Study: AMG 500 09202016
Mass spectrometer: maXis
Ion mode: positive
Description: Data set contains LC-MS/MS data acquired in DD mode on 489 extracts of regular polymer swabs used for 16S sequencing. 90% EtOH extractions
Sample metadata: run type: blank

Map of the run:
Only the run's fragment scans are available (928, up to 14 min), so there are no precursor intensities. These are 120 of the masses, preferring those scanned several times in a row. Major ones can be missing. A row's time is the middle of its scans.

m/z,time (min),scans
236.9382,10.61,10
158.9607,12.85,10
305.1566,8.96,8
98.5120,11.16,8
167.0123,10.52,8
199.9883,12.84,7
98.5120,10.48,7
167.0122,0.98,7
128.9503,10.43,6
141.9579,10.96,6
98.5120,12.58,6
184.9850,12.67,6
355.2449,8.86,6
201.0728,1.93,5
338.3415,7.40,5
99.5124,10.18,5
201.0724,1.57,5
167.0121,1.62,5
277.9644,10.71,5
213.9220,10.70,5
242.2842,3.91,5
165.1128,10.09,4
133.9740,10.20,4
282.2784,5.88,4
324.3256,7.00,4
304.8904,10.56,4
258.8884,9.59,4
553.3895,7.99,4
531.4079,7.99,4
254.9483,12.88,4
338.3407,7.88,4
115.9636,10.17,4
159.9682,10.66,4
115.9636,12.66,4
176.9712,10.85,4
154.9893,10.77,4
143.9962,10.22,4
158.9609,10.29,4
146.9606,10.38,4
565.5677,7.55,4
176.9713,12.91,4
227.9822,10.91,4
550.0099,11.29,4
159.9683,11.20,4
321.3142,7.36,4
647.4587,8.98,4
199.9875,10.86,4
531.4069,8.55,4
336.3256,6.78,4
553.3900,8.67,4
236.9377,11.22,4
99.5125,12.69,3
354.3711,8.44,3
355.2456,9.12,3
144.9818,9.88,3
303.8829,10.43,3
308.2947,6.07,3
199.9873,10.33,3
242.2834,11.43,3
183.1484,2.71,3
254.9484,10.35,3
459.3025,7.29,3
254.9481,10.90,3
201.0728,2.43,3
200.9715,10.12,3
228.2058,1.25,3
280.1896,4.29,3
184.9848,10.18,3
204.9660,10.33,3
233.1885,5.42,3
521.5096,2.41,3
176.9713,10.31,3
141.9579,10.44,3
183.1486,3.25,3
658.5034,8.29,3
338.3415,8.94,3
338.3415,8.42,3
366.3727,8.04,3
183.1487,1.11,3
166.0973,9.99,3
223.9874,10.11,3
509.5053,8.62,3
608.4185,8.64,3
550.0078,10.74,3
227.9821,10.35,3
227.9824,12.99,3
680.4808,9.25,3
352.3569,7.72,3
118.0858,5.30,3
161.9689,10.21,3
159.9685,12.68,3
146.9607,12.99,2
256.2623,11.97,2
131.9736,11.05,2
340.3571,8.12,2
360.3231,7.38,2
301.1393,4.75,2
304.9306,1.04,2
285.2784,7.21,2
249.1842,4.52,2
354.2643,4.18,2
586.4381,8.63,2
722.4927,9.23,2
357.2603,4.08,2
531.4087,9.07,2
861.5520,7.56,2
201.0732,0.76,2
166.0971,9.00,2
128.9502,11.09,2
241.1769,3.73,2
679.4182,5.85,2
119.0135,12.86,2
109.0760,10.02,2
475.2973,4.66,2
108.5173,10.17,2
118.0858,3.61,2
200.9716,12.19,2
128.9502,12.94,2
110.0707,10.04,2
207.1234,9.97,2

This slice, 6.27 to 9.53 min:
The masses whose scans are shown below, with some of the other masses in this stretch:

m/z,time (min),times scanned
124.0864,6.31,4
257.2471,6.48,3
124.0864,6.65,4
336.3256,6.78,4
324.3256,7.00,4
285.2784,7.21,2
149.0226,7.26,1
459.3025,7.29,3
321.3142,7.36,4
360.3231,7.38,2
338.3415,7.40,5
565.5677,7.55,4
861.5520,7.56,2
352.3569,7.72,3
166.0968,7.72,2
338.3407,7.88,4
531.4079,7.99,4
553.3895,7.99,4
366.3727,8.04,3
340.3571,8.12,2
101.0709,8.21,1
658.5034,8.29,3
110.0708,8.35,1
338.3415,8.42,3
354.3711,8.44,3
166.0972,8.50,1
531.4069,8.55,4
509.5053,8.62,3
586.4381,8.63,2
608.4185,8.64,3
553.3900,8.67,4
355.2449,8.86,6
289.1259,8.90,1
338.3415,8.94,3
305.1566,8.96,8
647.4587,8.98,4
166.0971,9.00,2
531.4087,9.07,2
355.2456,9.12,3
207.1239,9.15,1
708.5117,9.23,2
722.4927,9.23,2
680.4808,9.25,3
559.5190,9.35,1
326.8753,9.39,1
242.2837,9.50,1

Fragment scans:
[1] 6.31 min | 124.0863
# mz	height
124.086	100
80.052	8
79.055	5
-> Ion formula probably C6H10N3+. A better scan would help confirm this.

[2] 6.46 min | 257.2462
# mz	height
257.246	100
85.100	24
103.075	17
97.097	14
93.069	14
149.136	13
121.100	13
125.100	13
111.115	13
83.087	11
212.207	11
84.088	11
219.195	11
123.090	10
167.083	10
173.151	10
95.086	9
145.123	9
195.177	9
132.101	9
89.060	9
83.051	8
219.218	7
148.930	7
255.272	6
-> Composition C16H33O2+; not identified further.

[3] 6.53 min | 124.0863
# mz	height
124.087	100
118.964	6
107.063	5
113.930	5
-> Composition C6H10N3+; not identified further. A better scan would help confirm this.

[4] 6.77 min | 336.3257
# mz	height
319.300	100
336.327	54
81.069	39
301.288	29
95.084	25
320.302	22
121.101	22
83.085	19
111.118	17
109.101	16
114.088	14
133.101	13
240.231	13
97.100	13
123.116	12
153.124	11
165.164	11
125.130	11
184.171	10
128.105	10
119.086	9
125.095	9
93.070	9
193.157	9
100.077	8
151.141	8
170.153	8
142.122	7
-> A weak lead: FA 22:2 amide, C22H41NO, [M+H]+.
Annotated peaks: 336.327 = C22H42NO+ precursor | 319.300 = C22H39O+ (loss of NH3) | 301.288 = C22H37+ (loss of H2O + NH3) | 240.231 = C15H30NO+ (loss of C7H12) | 165.164 = C12H21+ | 142.122 = C8H16NO+ | 133.101 = C10H13+ | 125.095 = C8H13O+ | 123.116 = C9H15+ | 121.101 = C9H13+ | 119.086 = C9H11+ | 111.118 = C8H15+ | 109.101 = C8H13+ | 97.100 = C7H13+ | 93.070 = C7H9+ | 83.085 = C6H11+ | 81.069 = C6H9+

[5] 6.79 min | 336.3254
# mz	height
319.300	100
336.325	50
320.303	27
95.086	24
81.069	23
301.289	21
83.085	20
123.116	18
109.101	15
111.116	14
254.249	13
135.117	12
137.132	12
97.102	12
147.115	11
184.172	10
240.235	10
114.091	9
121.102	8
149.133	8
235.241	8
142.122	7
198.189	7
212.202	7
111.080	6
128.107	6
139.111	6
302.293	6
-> A weak lead: FA 22:2 amide, C22H41NO, [M+H]+.
Annotated peaks: 336.325 = C22H42NO+ precursor | 319.300 = C22H39O+ (loss of NH3) | 301.289 = C22H37+ (loss of H2O + NH3) | 254.249 = C16H32NO+ (loss of C6H10) | 235.241 = C17H31+ | 149.133 = C11H17+ | 142.122 = C8H16NO+ | 139.111 = C9H15O+ | 137.132 = C10H17+ | 135.117 = C10H15+ | 128.107 = C7H14NO+ | 123.116 = C9H15+ | 121.102 = C9H13+ | 114.091 = C6H12NO+ | 111.116 = C8H15+ | 111.080 = C7H11O+ | 109.101 = C8H13+ | 95.086 = C7H11+ | 83.085 = C6H11+ | 81.069 = C6H9+

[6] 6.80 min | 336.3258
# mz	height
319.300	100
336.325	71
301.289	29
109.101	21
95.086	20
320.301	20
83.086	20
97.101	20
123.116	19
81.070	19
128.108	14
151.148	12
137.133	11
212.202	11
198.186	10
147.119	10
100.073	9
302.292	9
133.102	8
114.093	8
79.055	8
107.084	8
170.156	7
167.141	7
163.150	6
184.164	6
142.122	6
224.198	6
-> A weak lead: FA 22:2 amide, C22H41NO, [M+H]+.
Annotated peaks: 336.325 = C22H42NO+ precursor | 319.300 = C22H39O+ (loss of NH3) | 301.289 = C22H37+ (loss of H2O + NH3) | 212.202 = C13H26NO+ | 198.186 = C12H24NO+ | 151.148 = C11H19+ | 142.122 = C8H16NO+ | 137.133 = C10H17+ | 128.108 = C7H14NO+ | 123.116 = C9H15+ | 109.101 = C8H13+ | 97.101 = C7H13+ | 95.086 = C7H11+ | 83.086 = C6H11+ | 81.070 = C6H9+

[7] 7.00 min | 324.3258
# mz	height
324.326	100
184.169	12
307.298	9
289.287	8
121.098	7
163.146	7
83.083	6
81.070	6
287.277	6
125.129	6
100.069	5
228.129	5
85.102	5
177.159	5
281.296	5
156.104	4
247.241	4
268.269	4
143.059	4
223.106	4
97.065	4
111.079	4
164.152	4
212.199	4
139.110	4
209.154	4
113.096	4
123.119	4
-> A weak lead: FA 21:1 amide, C21H41NO, [M+H]+.

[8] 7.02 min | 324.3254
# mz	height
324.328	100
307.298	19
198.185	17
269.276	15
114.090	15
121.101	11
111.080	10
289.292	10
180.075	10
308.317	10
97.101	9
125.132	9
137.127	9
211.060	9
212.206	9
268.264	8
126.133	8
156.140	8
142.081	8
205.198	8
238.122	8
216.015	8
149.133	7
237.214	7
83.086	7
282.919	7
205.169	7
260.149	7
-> A weak lead: FA 21:1 amide, C21H41NO, [M+H]+.

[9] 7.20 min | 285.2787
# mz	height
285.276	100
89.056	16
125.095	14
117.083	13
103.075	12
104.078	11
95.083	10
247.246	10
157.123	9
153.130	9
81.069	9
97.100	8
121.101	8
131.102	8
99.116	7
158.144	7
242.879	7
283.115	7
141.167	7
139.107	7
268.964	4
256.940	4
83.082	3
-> No annotation.

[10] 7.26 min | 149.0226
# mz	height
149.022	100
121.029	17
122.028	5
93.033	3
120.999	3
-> Composition C8H5O3+; not identified further.
Annotated peaks: 149.022 = C8H5O3+ precursor | 121.029 = C7H5O2+ (loss of CO) | 93.033 = C6H5O+ (loss of C2O2)

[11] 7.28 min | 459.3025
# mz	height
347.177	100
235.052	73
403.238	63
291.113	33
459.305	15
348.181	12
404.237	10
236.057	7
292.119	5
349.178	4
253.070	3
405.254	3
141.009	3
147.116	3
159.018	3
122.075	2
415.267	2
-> C28H44O3P+; most likely C28H43O3P as [M+H]+. No structure assigned. Class: Benzene and substituted derivatives.
Ranked candidates for C28H43O3P [M+H]+: bis(2,4-ditert-butylphenyl) hydrogen phosphite, CC(C)(C)c1ccc(OP(O)Oc2ccc(C(C)(C)C)cc2C(C)(C)C)c(C(C)(C)C)c1 0.49 | bis(3,5-ditert-butylphenyl) hydrogen phosphite, CC(C)(C)c1cc(OP(O)Oc2cc(C(C)(C)C)cc(C(C)(C)C)c2)cc(C(C)(C)C)c1 0.03 | bis(3,4-ditert-butylphenyl) hydrogen phosphite, CC(C)(C)c1ccc(OP(O)Oc2ccc(C(C)(C)C)c(C(C)(C)C)c2)cc1C(C)(C)C 0.03 | something else 0.45
Annotated peaks: 459.305 = C28H44O3P+ precursor | 403.238 = C24H36O3P+ (loss of C4H8) | 347.177 = C20H28O3P+ | 291.113 = C16H20O3P+ | 235.052 = C12H12O3P+

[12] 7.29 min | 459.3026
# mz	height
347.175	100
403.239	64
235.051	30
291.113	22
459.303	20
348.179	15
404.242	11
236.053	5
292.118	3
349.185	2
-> C28H44O3P+; most likely C28H43O3P as [M+H]+. No structure assigned.
Ranked candidates for C28H43O3P [M+H]+: bis(2,4-ditert-butylphenyl) hydrogen phosphite, CC(C)(C)c1ccc(OP(O)Oc2ccc(C(C)(C)C)cc2C(C)(C)C)c(C(C)(C)C)c1 0.49 | bis(3,5-ditert-butylphenyl) hydrogen phosphite, CC(C)(C)c1cc(OP(O)Oc2cc(C(C)(C)C)cc(C(C)(C)C)c2)cc(C(C)(C)C)c1 0.03 | bis(3,4-ditert-butylphenyl) hydrogen phosphite, CC(C)(C)c1ccc(OP(O)Oc2ccc(C(C)(C)C)c(C(C)(C)C)c2)cc1C(C)(C)C 0.03 | something else 0.45
Annotated peaks: 459.303 = C28H44O3P+ precursor | 403.239 = C24H36O3P+ (loss of C4H8) | 347.175 = C20H28O3P+ | 291.113 = C16H20O3P+ | 235.051 = C12H12O3P+

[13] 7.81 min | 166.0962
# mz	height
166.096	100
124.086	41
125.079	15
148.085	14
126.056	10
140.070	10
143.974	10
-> C8H12N3O+; most likely C8H11N3O as [M+H]+. No structure assigned.

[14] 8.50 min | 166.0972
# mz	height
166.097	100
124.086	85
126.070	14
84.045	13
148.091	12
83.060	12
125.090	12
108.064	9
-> C8H12N3O+; most likely C8H11N3O as [M+H]+. No structure assigned.
Ranked candidates for C8H11N3O [M+H]+: N-(4,6-dimethylpyrimidin-2-yl)acetamide, CC(=O)Nc1nc(C)cc(C)n1 0.05 | N-(2,5-dimethylpyrimidin-4-yl)acetamide, CC(=O)Nc1nc(C)ncc1C (in silico) 0.05 | something else 0.90
Annotated peaks: 166.097 = C8H12N3O+ precursor | 124.086 = C6H10N3+ (loss of C2H2O) | 84.045 = C4H6NO+ (loss of C4H6N2) | 83.060 = C4H7N2+ (loss of C4H5NO)

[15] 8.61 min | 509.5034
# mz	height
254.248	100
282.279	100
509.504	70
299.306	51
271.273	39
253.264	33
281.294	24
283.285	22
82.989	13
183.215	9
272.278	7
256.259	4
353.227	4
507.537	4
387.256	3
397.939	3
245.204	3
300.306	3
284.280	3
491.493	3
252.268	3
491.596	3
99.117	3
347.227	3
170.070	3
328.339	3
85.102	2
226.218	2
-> C32H65N2O2+; most likely C32H64N2O2 as [M+H]+. No structure assigned. Class: Fatty Acyls.
Ranked candidates for C32H64N2O2 [M+H]+: N-[2-(tetradecanoylamino)ethyl]hexadecanamide, CCCCCCCCCCCCCCCC(=O)NCCNC(=O)CCCCCCCCCCCCC 0.50 | something else 0.50
Annotated peaks: 509.504 = C32H65N2O2+ precursor | 299.306 = C18H39N2O+ | 282.279 = C18H36NO+ | 281.294 = C18H37N2+ | 271.273 = C16H35N2O+ | 254.248 = C16H32NO+ | 253.264 = C16H33N2+

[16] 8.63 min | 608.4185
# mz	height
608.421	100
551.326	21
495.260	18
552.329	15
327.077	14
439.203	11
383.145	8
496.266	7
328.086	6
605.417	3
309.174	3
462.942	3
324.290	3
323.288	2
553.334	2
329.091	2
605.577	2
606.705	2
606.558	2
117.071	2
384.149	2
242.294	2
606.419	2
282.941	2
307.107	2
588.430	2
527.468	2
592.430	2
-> Ion formula probably C36H60NNaO3P+. This ion alone may not settle the call.

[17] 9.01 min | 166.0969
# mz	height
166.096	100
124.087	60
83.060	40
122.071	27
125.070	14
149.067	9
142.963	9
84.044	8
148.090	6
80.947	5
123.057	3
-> C8H12N3O+; most likely C8H11N3O as [M+H]+. No structure assigned.
Ranked candidates for C8H11N3O [M+H]+: N-(2,5-dimethylpyrimidin-4-yl)acetamide, CC(=O)Nc1nc(C)ncc1C (in silico) 0.07 | CC(=O)Nc1cnc(C)nc1C (in silico) 0.04 | something else 0.89
Annotated peaks: 166.096 = C8H12N3O+ precursor | 125.070 = C6H9N2O+ (loss of C2H3N) | 124.087 = C6H10N3+ (loss of C2H2O) | 122.071 = C6H8N3+ (loss of C2H4O) | 84.044 = C4H6NO+ (loss of C4H6N2) | 83.060 = C4H7N2+ (loss of C4H5NO)

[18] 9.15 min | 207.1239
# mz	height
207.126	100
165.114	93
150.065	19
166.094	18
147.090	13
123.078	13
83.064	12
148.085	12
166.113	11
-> Neutral losses: C2H2O to 165.114. Ranked ion formulas (unconfirmed): C10H15N4O+ 0.09. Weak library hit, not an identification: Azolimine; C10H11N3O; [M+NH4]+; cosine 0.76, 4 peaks.

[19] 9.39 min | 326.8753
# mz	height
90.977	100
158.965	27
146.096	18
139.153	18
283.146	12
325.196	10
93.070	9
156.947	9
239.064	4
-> Unknown.

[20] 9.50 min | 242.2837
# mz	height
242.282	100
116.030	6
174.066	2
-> Ion formula probably C16H36N+. A better scan would help confirm this.

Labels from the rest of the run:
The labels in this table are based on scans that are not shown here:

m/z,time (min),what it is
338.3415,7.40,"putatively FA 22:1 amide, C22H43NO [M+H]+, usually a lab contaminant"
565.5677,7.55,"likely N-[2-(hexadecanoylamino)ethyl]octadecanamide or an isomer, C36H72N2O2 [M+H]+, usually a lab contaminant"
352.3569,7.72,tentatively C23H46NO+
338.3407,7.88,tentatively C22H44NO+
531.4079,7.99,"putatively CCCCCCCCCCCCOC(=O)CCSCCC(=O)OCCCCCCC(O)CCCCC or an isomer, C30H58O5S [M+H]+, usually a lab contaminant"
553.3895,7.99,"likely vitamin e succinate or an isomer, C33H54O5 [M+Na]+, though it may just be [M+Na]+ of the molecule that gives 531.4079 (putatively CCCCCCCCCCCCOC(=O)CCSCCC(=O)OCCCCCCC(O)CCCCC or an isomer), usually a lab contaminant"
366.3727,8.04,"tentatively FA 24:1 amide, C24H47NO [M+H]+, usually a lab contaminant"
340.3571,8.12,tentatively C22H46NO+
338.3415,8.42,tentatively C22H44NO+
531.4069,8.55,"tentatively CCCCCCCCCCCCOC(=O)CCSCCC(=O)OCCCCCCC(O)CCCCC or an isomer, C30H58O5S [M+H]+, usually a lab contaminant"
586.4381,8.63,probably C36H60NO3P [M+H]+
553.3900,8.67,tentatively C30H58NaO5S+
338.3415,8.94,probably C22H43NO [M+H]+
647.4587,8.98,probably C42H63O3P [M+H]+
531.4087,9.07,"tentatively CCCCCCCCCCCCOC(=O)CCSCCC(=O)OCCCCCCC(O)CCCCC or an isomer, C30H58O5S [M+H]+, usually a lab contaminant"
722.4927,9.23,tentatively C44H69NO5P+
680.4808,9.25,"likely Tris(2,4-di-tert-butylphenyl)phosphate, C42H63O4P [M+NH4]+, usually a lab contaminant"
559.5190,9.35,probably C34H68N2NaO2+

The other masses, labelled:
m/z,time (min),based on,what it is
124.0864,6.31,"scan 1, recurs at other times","tentatively C6H10N3+ (perhaps background, or a peak's tail)"
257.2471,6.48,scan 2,probably C16H33O2+
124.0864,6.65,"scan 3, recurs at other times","probably C6H10N3+ (perhaps background, or a peak's tail)"
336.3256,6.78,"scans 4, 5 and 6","tentatively FA 22:2 amide, C22H41NO [M+H]+, usually a lab contaminant"
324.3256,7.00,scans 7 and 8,"tentatively FA 21:1 amide, C21H41NO [M+H]+"
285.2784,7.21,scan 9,unknown
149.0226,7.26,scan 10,C8H5O3+
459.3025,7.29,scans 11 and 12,probably C28H43O3P [M+H]+
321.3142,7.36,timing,"probably [M+H-NH3]+ of the molecule that gives 338.3415 (putatively FA 22:1 amide), usually a lab contaminant"
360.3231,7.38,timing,"probably [M+Na]+ of the molecule that gives 338.3415 (putatively FA 22:1 amide), usually a lab contaminant"
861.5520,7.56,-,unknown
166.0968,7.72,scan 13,probably C8H11N3O [M+H]+
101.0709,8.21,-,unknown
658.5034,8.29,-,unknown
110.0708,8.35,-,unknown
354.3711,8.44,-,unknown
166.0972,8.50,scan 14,probably C8H11N3O [M+H]+
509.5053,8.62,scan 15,probably C32H64N2O2 [M+H]+
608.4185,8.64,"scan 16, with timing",probably [M+Na]+ of the molecule that gives 586.4381 (C36H60NO3P)
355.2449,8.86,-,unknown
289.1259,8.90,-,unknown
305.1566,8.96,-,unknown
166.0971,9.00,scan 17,probably C8H11N3O [M+H]+
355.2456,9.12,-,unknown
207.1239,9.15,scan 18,unknown
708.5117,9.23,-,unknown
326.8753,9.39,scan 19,unknown
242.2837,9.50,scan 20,tentatively C16H36N+

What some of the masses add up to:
- At 7.40 min, 3 masses probably come from one molecule, putatively FA 22:1 amide (C22H43NO), usually a lab contaminant: 338.3415 [M+H]+, 360.3231 [M+Na]+ and 321.3142 [M+H-NH3]+.
- At 8.63 min, 2 masses probably come from one molecule, C36H60NO3P: 586.4381 [M+H]+ and 608.4185 [M+Na]+.